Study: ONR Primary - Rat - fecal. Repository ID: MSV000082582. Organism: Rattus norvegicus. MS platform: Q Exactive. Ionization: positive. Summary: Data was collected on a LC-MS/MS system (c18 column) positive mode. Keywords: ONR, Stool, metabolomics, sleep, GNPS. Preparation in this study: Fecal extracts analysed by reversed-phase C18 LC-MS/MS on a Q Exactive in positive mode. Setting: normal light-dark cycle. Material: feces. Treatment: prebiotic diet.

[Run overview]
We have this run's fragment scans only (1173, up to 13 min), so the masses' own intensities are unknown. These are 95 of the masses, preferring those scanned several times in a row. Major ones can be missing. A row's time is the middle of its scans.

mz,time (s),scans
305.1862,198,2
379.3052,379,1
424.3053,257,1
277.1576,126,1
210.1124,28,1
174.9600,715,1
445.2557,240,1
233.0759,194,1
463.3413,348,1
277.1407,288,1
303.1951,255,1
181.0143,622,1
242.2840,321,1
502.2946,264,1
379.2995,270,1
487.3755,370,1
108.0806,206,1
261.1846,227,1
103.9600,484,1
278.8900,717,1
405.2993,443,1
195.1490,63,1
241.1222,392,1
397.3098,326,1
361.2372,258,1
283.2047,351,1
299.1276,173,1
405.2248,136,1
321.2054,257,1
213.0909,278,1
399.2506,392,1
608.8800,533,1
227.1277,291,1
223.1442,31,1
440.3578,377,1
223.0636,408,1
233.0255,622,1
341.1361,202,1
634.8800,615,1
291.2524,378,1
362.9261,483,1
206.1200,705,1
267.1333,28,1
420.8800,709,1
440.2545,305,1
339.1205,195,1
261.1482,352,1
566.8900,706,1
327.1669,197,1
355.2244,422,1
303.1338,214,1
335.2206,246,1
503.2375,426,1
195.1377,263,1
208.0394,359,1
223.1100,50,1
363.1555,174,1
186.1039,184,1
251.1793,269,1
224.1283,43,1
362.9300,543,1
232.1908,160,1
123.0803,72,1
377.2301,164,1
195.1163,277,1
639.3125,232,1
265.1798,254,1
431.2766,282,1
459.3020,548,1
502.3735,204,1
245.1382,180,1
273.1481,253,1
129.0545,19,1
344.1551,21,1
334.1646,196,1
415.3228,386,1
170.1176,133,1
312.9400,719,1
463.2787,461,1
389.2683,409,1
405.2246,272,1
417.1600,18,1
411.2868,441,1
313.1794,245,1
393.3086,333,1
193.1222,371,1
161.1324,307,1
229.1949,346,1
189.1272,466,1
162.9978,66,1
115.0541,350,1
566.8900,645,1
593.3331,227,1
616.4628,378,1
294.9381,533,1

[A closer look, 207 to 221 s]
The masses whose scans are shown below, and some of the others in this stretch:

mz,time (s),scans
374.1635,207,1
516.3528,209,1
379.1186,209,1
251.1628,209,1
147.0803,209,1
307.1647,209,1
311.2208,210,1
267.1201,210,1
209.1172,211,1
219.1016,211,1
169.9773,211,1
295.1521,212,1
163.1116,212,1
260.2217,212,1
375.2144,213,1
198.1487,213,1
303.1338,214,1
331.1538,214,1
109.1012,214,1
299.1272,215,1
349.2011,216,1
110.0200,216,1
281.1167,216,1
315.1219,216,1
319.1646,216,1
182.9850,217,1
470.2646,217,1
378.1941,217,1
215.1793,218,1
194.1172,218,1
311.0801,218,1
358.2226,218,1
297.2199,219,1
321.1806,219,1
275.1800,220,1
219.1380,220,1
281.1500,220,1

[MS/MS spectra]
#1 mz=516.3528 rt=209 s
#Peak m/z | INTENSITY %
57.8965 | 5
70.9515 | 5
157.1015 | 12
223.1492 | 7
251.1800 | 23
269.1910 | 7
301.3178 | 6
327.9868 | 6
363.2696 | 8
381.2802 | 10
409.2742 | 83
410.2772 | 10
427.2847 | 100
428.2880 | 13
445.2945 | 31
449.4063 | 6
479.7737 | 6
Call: C27H50NO8+; most likely C27H46O8 as [M+NH4]+. No structure assigned. Confidence 0.86. Likely class: Steroids and steroid derivatives.
Assigned peaks:
- 157.1015: C12H13+
- 223.1492: C17H19+
- 251.1800: C19H23+
- 269.1910: C19H25O+
- 381.2802: C26H37O2+
- 427.2847: C27H39O4+
- 445.2945: C27H41O5+

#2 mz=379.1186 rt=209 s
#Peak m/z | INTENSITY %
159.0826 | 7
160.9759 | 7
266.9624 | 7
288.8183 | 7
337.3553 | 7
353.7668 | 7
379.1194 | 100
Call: Composition C17H24NaO6S+; not identified further. This ion alone may not settle the call.

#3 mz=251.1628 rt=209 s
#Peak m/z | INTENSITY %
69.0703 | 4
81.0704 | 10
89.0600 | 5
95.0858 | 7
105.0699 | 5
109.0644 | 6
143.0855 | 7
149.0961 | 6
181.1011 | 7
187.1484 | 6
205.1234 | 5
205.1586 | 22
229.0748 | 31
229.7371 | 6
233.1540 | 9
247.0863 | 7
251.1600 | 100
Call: Precursor loses CH2O2 to 205.1586. Fragments with one fitting formula: 149.0961 C10H13O+, 105.0699 C8H9+, 95.0858 C7H11+, 89.0600 C4H9O2+, 81.0704 C6H9+, 69.0703 C5H9+. Possible markers: 89.0600 (polyethylene glycol unit). No confident formula. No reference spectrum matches.

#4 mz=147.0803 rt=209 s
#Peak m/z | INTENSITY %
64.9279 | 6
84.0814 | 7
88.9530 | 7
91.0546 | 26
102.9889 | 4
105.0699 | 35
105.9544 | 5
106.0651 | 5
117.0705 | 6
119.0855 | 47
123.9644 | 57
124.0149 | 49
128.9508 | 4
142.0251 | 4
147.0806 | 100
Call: Precursor loses CO to 119.0855, C2H2O to 105.0699. Fragments with one fitting formula: 119.0855 C9H11+, 117.0705 C9H9+, 106.0651 C7H8N+, 105.0699 C8H9+, 91.0546 C7H7+, 84.0814 C5H10N+. Possible markers: 91.0546 (benzyl or tropylium). No confident formula. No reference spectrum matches.

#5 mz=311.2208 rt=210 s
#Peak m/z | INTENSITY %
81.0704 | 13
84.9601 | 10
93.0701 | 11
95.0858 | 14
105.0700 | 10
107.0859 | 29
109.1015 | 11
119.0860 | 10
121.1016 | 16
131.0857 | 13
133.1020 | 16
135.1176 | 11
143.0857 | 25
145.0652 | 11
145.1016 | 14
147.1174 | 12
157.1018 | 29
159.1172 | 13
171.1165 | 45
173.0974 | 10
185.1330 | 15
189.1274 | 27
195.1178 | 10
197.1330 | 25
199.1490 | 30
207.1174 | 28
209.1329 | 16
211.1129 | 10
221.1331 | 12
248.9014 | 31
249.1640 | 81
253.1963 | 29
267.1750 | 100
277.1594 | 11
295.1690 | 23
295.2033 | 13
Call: Best ion formula, uncertain: C18H31O4+. This ion alone may not settle the call. Some main peaks are unassigned, so the spectrum may be mixed.

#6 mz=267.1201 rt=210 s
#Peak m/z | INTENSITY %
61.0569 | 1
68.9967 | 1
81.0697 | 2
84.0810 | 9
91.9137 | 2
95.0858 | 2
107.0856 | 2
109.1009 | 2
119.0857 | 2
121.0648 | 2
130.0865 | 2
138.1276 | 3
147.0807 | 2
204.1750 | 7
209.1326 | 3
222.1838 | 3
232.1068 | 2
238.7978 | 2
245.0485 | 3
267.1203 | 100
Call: Fragments with one fitting formula: 130.0865 C6H12NO2+, 109.1009 C8H13+, 107.0856 C8H11+, 95.0858 C7H11+, 84.0810 C5H10N+, 81.0697 C6H9+. Possible markers: 84.0810 (lysine or pipecolate immonium). No confident formula. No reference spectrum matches.

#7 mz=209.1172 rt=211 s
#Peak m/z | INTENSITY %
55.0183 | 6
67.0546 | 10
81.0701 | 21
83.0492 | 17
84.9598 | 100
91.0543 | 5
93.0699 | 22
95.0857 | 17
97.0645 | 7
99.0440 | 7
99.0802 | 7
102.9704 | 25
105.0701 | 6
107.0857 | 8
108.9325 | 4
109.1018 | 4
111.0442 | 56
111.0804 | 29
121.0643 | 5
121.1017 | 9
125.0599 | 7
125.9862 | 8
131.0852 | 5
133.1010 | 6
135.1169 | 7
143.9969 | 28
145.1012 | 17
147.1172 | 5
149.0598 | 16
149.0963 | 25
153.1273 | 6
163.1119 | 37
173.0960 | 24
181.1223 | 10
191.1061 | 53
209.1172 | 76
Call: Composition C12H17O3+; not identified further. Confidence 1.00.
Assigned peaks:
- 55.0183: C3H3O+
- 67.0546: C5H7+
- 81.0701: C6H9+
- 83.0492: C5H7O+
- 91.0543: C7H7+
- 93.0699: C7H9+
- 95.0857: C7H11+
- 97.0645: C6H9O+
- 99.0440: C5H7O2+
- 99.0802: C6H11O+
- 105.0701: C8H9+
- 107.0857: C8H11+
- 111.0442: C6H7O2+ (loss of C6H10O)
- 111.0804: C7H11O+ (loss of C5H6O2)
- 121.0643: C8H9O+ (loss of C4H8O2)
- 121.1017: C9H13+ (loss of C3H4O3)
- 125.0599: C7H9O2+ (loss of C5H8O)
- 131.0852: C10H11+ (loss of C2H6O3)
- 133.1010: C10H13+ (loss of C2H4O3)
- 135.1169: C10H15+ (loss of C2H2O3)
- 145.1012: C11H13+ (loss of CH2O2 + H2O)
- 147.1172: C11H15+ (loss of CH2O3)
- 149.0598: C9H9O2+ (loss of C3H8O)
- 149.0963: C10H13O+ (loss of C2H4O2)
- 153.1273: C10H17O+ (loss of C2O2)
- 163.1119: C11H15O+ (loss of CH2O2)
- 173.0960: C12H13O+ (loss of 2 H2O)
- 181.1223: C11H17O2+ (loss of CO)
- 191.1061: C12H15O2+ (loss of H2O)
- 209.1172: precursor

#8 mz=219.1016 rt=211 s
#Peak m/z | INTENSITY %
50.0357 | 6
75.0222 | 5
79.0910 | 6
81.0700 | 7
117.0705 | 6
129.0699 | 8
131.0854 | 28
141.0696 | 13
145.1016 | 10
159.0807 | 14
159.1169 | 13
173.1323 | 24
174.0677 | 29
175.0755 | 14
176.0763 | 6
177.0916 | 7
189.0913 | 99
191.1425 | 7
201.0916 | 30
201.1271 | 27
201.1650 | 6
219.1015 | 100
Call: Tentatively CC(=O)c1ccc2c(c1)C(O)C(C(C)(C)O)O2 or a related isomer (C13H16O4, [M+H-H2O]+). Confidence 0.64.
Assigned peaks:
- 81.0700: C6H9+
- 117.0705: C9H9+
- 129.0699: C10H9+ (loss of C3H6O3)
- 131.0854: C10H11+ (loss of C3H4O3)
- 141.0696: C11H9+ (loss of C2H6O3)
- 145.1016: C11H13+ (loss of C2H2O3)
- 159.0807: C11H11O+ (loss of C2H4O2)
- 174.0677: C11H10O2+•
- 175.0755: C11H11O2+ (loss of C2H4O)
- 177.0916: C11H13O2+ (loss of C2H2O)
- 189.0913: C12H13O2+ (loss of CH2O)
- 201.0916: C13H13O2+ (loss of H2O)
- 219.1015: precursor
Structure candidates, most likely first:
- CC(=O)c1ccc2c(c1)C(O)C(C(C)(C)O)O2 as [M+H-H2O]+ 0.47
- COc1cc(C2OCC3COCC32)ccc1O as [M+H-H2O]+ 0.10
- 1-[2-[(2R)-1-hydroxypropan-2-yl]-1-benzofuran-5-yl]ethanone, CC(=O)c1ccc2oc(C(C)CO)cc2c1 as [M+H]+ 0.04
- other 0.39

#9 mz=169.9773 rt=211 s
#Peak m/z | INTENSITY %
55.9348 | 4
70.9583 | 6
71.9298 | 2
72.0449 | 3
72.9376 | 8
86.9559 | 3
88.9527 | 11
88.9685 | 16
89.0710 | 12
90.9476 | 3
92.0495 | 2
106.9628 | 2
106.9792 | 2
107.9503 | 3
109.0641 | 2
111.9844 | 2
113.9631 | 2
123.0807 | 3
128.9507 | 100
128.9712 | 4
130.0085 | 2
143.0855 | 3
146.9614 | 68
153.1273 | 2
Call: Reads as inorganic or metal-containing ion. Confidence 0.80.

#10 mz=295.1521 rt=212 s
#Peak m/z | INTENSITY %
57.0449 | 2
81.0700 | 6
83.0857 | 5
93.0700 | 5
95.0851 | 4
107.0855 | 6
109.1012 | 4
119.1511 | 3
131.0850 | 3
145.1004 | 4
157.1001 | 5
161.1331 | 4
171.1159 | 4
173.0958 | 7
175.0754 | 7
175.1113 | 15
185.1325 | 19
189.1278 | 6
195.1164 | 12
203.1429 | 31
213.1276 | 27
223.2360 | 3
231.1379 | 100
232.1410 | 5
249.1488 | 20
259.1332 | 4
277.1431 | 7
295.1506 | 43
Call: Fragments with one fitting formula: 107.0855 C8H11+, 93.0700 C7H9+, 81.0700 C6H9+. No confident formula. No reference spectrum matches.

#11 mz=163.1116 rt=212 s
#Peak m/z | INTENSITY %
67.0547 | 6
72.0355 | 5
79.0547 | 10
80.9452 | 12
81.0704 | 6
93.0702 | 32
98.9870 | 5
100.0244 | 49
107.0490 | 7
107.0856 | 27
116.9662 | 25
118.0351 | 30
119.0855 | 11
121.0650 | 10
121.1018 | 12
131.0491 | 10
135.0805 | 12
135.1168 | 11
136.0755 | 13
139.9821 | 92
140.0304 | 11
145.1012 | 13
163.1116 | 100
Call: Composition C11H15O+; not identified further.

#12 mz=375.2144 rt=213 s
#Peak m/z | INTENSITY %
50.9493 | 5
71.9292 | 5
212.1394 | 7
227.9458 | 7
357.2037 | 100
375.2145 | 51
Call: C20H32NaO5+; most likely C20H32O5 as [M+Na]+. No structure assigned. Confidence 0.78.
Assigned peaks:
- 357.2037: C20H30NaO4+ (loss of H2O)
- 375.2145: precursor

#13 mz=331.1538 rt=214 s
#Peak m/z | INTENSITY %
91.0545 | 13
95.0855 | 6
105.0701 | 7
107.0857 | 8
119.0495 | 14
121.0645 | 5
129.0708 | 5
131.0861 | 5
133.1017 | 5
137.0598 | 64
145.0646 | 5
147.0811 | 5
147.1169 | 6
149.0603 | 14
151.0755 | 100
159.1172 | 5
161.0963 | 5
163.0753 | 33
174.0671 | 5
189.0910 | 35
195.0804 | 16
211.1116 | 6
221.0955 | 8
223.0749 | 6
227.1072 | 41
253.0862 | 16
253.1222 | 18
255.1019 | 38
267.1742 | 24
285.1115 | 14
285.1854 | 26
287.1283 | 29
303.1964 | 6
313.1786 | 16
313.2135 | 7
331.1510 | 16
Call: C19H23O5+; most likely C19H22O5 as [M+H]+. No structure assigned. Confidence 0.89.
Assigned peaks:
- 91.0545: C7H7+
- 95.0855: C7H11+
- 105.0701: C8H9+
- 107.0857: C8H11+
- 119.0495: C8H7O+
- 121.0645: C8H9O+
- 129.0708: C10H9+
- 131.0861: C10H11+
- 133.1017: C10H13+
- 137.0598: C8H9O2+
- 145.0646: C10H9O+
- 147.0811: C10H11O+
- 147.1169: C11H15+
- 149.0603: C9H9O2+
- 151.0755: C9H11O2+
- 159.1172: C12H15+
- 161.0963: C11H13O+
- 163.0753: C10H11O2+
- 189.0910: C12H13O2+
- 195.0804: C14H11O+
- 211.1116: C15H15O+
- 221.0955: C16H13O+
- 227.1072: C15H15O2+
- 253.0862: C16H13O3+
- 253.1222: C17H17O2+ (loss of C2H6O3)
- 255.1019: C16H15O3+ (loss of C3H8O2)
- 285.1115: C17H17O4+ (loss of C2H6O)
- 287.1283: C17H19O4+ (loss of C2H4O)
- 331.1510: precursor

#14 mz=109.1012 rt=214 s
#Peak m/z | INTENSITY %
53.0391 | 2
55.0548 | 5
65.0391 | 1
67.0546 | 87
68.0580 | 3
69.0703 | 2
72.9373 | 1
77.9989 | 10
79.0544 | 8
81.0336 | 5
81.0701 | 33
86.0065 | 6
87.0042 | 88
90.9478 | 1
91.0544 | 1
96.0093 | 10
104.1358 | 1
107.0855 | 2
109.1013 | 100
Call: Composition C8H13+; not identified further. May be an in-source fragment. Confidence 1.00.
Assigned peaks:
- 55.0548: C4H7+ (loss of C4H6)
- 67.0546: C5H7+ (loss of C3H6)
- 79.0544: C6H7+ (loss of C2H6)
- 81.0701: C6H9+ (loss of C2H4)
- 109.1013: precursor

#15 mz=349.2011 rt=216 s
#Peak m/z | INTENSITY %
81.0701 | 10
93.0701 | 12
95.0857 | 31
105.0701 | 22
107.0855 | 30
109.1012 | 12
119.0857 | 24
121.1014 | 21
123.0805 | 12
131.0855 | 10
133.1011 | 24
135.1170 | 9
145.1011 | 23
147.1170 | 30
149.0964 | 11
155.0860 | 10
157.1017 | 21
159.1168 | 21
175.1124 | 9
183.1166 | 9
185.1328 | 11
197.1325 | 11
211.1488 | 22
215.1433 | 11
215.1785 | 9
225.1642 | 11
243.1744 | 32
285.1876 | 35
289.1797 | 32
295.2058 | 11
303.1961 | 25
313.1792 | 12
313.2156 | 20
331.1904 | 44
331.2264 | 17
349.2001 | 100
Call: C20H29O5+; most likely C20H28O5 as [M+H]+. No structure assigned. Confidence 0.84.
Assigned peaks:
- 81.0701: C6H9+
- 93.0701: C7H9+
- 95.0857: C7H11+
- 105.0701: C8H9+
- 107.0855: C8H11+
- 109.1012: C8H13+
- 119.0857: C9H11+
- 121.1014: C9H13+
- 123.0805: C8H11O+
- 131.0855: C10H11+
- 133.1011: C10H13+
- 135.1170: C10H15+
- 145.1011: C11H13+
- 147.1170: C11H15+
- 149.0964: C10H13O+
- 155.0860: C12H11+
- 157.1017: C12H13+
- 159.1168: C12H15+
- 175.1124: C12H15O+
- 183.1166: C14H15+
- 185.1328: C14H17+
- 197.1325: C15H17+
- 211.1488: C16H19+
- 215.1433: C15H19O+
- 225.1642: C17H21+
- 243.1744: C17H23O+
- 289.1797: C18H25O3+ (loss of C2H4O2)
- 303.1961: C19H27O3+ (loss of CH2O2)
- 313.1792: C20H25O3+ (loss of 2 H2O)
- 331.1904: C20H27O4+ (loss of H2O)
- 349.2001: precursor
Structure candidates for C20H28O5 [M+H]+, most likely first:
- CC(=O)OC1CCC2(C)C(C1)CC1OC3OC(=O)C4(C)CCC2C1C34 0.05
- Gibberellin A53, C=C1CC23CC1(O)CCC2C1(C)CCCC(C)(C(=O)O)C1C3C(=O)O 0.05
- other 0.90

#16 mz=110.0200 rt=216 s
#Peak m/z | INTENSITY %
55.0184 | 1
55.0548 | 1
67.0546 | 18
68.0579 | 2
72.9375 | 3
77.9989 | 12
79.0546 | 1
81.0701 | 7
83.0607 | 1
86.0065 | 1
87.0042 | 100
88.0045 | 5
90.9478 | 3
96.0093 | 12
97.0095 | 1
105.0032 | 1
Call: No confident formula. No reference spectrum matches.

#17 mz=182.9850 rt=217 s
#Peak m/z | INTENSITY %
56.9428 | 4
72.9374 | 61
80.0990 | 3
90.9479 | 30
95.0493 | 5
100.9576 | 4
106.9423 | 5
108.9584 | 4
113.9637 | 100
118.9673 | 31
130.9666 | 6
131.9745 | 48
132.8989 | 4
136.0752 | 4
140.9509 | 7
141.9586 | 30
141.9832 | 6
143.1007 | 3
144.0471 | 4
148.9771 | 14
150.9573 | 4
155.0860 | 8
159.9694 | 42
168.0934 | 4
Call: Reads as inorganic or metal-containing ion. Confidence 0.80.

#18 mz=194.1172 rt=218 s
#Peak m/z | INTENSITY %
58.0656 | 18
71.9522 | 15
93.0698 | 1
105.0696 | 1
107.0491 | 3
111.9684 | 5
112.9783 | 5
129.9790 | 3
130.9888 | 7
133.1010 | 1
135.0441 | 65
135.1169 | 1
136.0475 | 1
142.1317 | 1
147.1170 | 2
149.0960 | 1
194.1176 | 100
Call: C11H16NO2+; most likely C11H16NO2 as [M]+. No structure assigned. Confidence 0.81.
Assigned peaks:
- 58.0656: C3H8N+
- 107.0491: C7H7O+ (loss of C4H9NO)
- 135.0441: C8H7O2+ (loss of C3H9N)
- 194.1176: precursor
Structure candidates for C11H16NO2 [M]+, most likely first:
- (4-carboxyphenyl)methyl-trimethylazanium, C[N+](C)(C)Cc1ccc(C(=O)O)cc1 0.48
- (3-carboxyphenyl)methyl-trimethylazanium, C[N+](C)(C)Cc1cccc(C(=O)O)c1 0.03
- other 0.49

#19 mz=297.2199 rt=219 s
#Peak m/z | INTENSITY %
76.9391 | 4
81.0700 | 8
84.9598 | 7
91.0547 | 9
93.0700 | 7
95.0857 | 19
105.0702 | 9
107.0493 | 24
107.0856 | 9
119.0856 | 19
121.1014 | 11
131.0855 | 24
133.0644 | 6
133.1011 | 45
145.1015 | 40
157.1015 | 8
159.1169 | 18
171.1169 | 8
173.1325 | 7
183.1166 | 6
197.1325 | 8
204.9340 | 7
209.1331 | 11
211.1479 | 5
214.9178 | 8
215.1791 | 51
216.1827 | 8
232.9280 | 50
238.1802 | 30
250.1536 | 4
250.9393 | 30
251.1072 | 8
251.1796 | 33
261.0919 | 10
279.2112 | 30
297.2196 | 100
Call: Fragments with one fitting formula: 173.1325 C13H17+, 171.1169 C13H15+, 159.1169 C12H15+, 157.1015 C12H13+, 145.1015 C11H13+, 133.1011 C10H13+, 131.0855 C10H11+, 121.1014 C9H13+, 119.0856 C9H11+, 107.0856 C8H11+, 107.0493 C7H7O+, 105.0702 C8H9+, 95.0857 C7H11+, 93.0700 C7H9+, 91.0547 C7H7+, 81.0700 C6H9+. Possible markers: 91.0547 (benzyl or tropylium). No confident formula. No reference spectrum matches.

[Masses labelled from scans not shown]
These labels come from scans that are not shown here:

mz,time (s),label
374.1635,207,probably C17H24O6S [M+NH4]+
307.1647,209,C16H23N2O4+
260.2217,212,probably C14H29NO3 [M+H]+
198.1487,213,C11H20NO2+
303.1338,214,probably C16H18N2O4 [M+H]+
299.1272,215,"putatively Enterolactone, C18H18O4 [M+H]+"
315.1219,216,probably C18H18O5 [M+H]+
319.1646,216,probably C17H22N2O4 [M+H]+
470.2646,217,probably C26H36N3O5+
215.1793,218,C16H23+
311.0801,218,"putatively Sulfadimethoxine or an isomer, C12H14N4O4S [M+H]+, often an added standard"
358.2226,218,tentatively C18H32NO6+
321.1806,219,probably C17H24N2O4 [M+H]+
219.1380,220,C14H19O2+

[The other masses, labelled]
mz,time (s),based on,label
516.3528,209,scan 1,probably C27H46O8 [M+NH4]+
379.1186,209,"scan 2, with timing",probably [M+Na]+ of the molecule that gives 374.1635 (C17H24O6S)
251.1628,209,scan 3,not assigned
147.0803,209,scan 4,not assigned
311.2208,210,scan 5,tentatively C18H31O4+ (the spectrum may be mixed)
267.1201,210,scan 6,not assigned
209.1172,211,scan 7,C12H17O3+
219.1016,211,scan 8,"tentatively CC(=O)c1ccc2c(c1)C(O)C(C(C)(C)O)O2 or an isomer, C13H16O4 [M+H-H2O]+"
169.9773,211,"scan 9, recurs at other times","probably an inorganic or metal-containing ion (perhaps background, or a peak's tail)"
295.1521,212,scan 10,not assigned
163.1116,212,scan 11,probably C11H15O+
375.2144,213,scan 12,probably C20H32O5 [M+Na]+
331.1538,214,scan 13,probably C19H22O5 [M+H]+
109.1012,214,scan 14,C8H13+
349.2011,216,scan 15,probably C20H28O5 [M+H]+
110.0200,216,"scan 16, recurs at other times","not assigned (perhaps background, or a peak's tail)"
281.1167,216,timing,probably [M+H-H2O]+ of the molecule that gives 299.1272 (putatively Enterolactone)
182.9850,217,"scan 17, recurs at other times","probably an inorganic or metal-containing ion (perhaps background, or a peak's tail)"
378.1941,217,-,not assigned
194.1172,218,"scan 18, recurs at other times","probably C11H16NO2 [M]+ (perhaps background, or a peak's tail)"
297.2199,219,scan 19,not assigned
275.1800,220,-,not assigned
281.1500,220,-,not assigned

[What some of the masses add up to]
- At 207 s, 2 masses probably come from one molecule, C17H24O6S: 374.1635 [M+NH4]+ and 379.1186 [M+Na]+.
- At 215 s, 2 masses probably come from one molecule, putatively Enterolactone (C18H18O4): 299.1272 [M+H]+ and 281.1167 [M+H-H2O]+.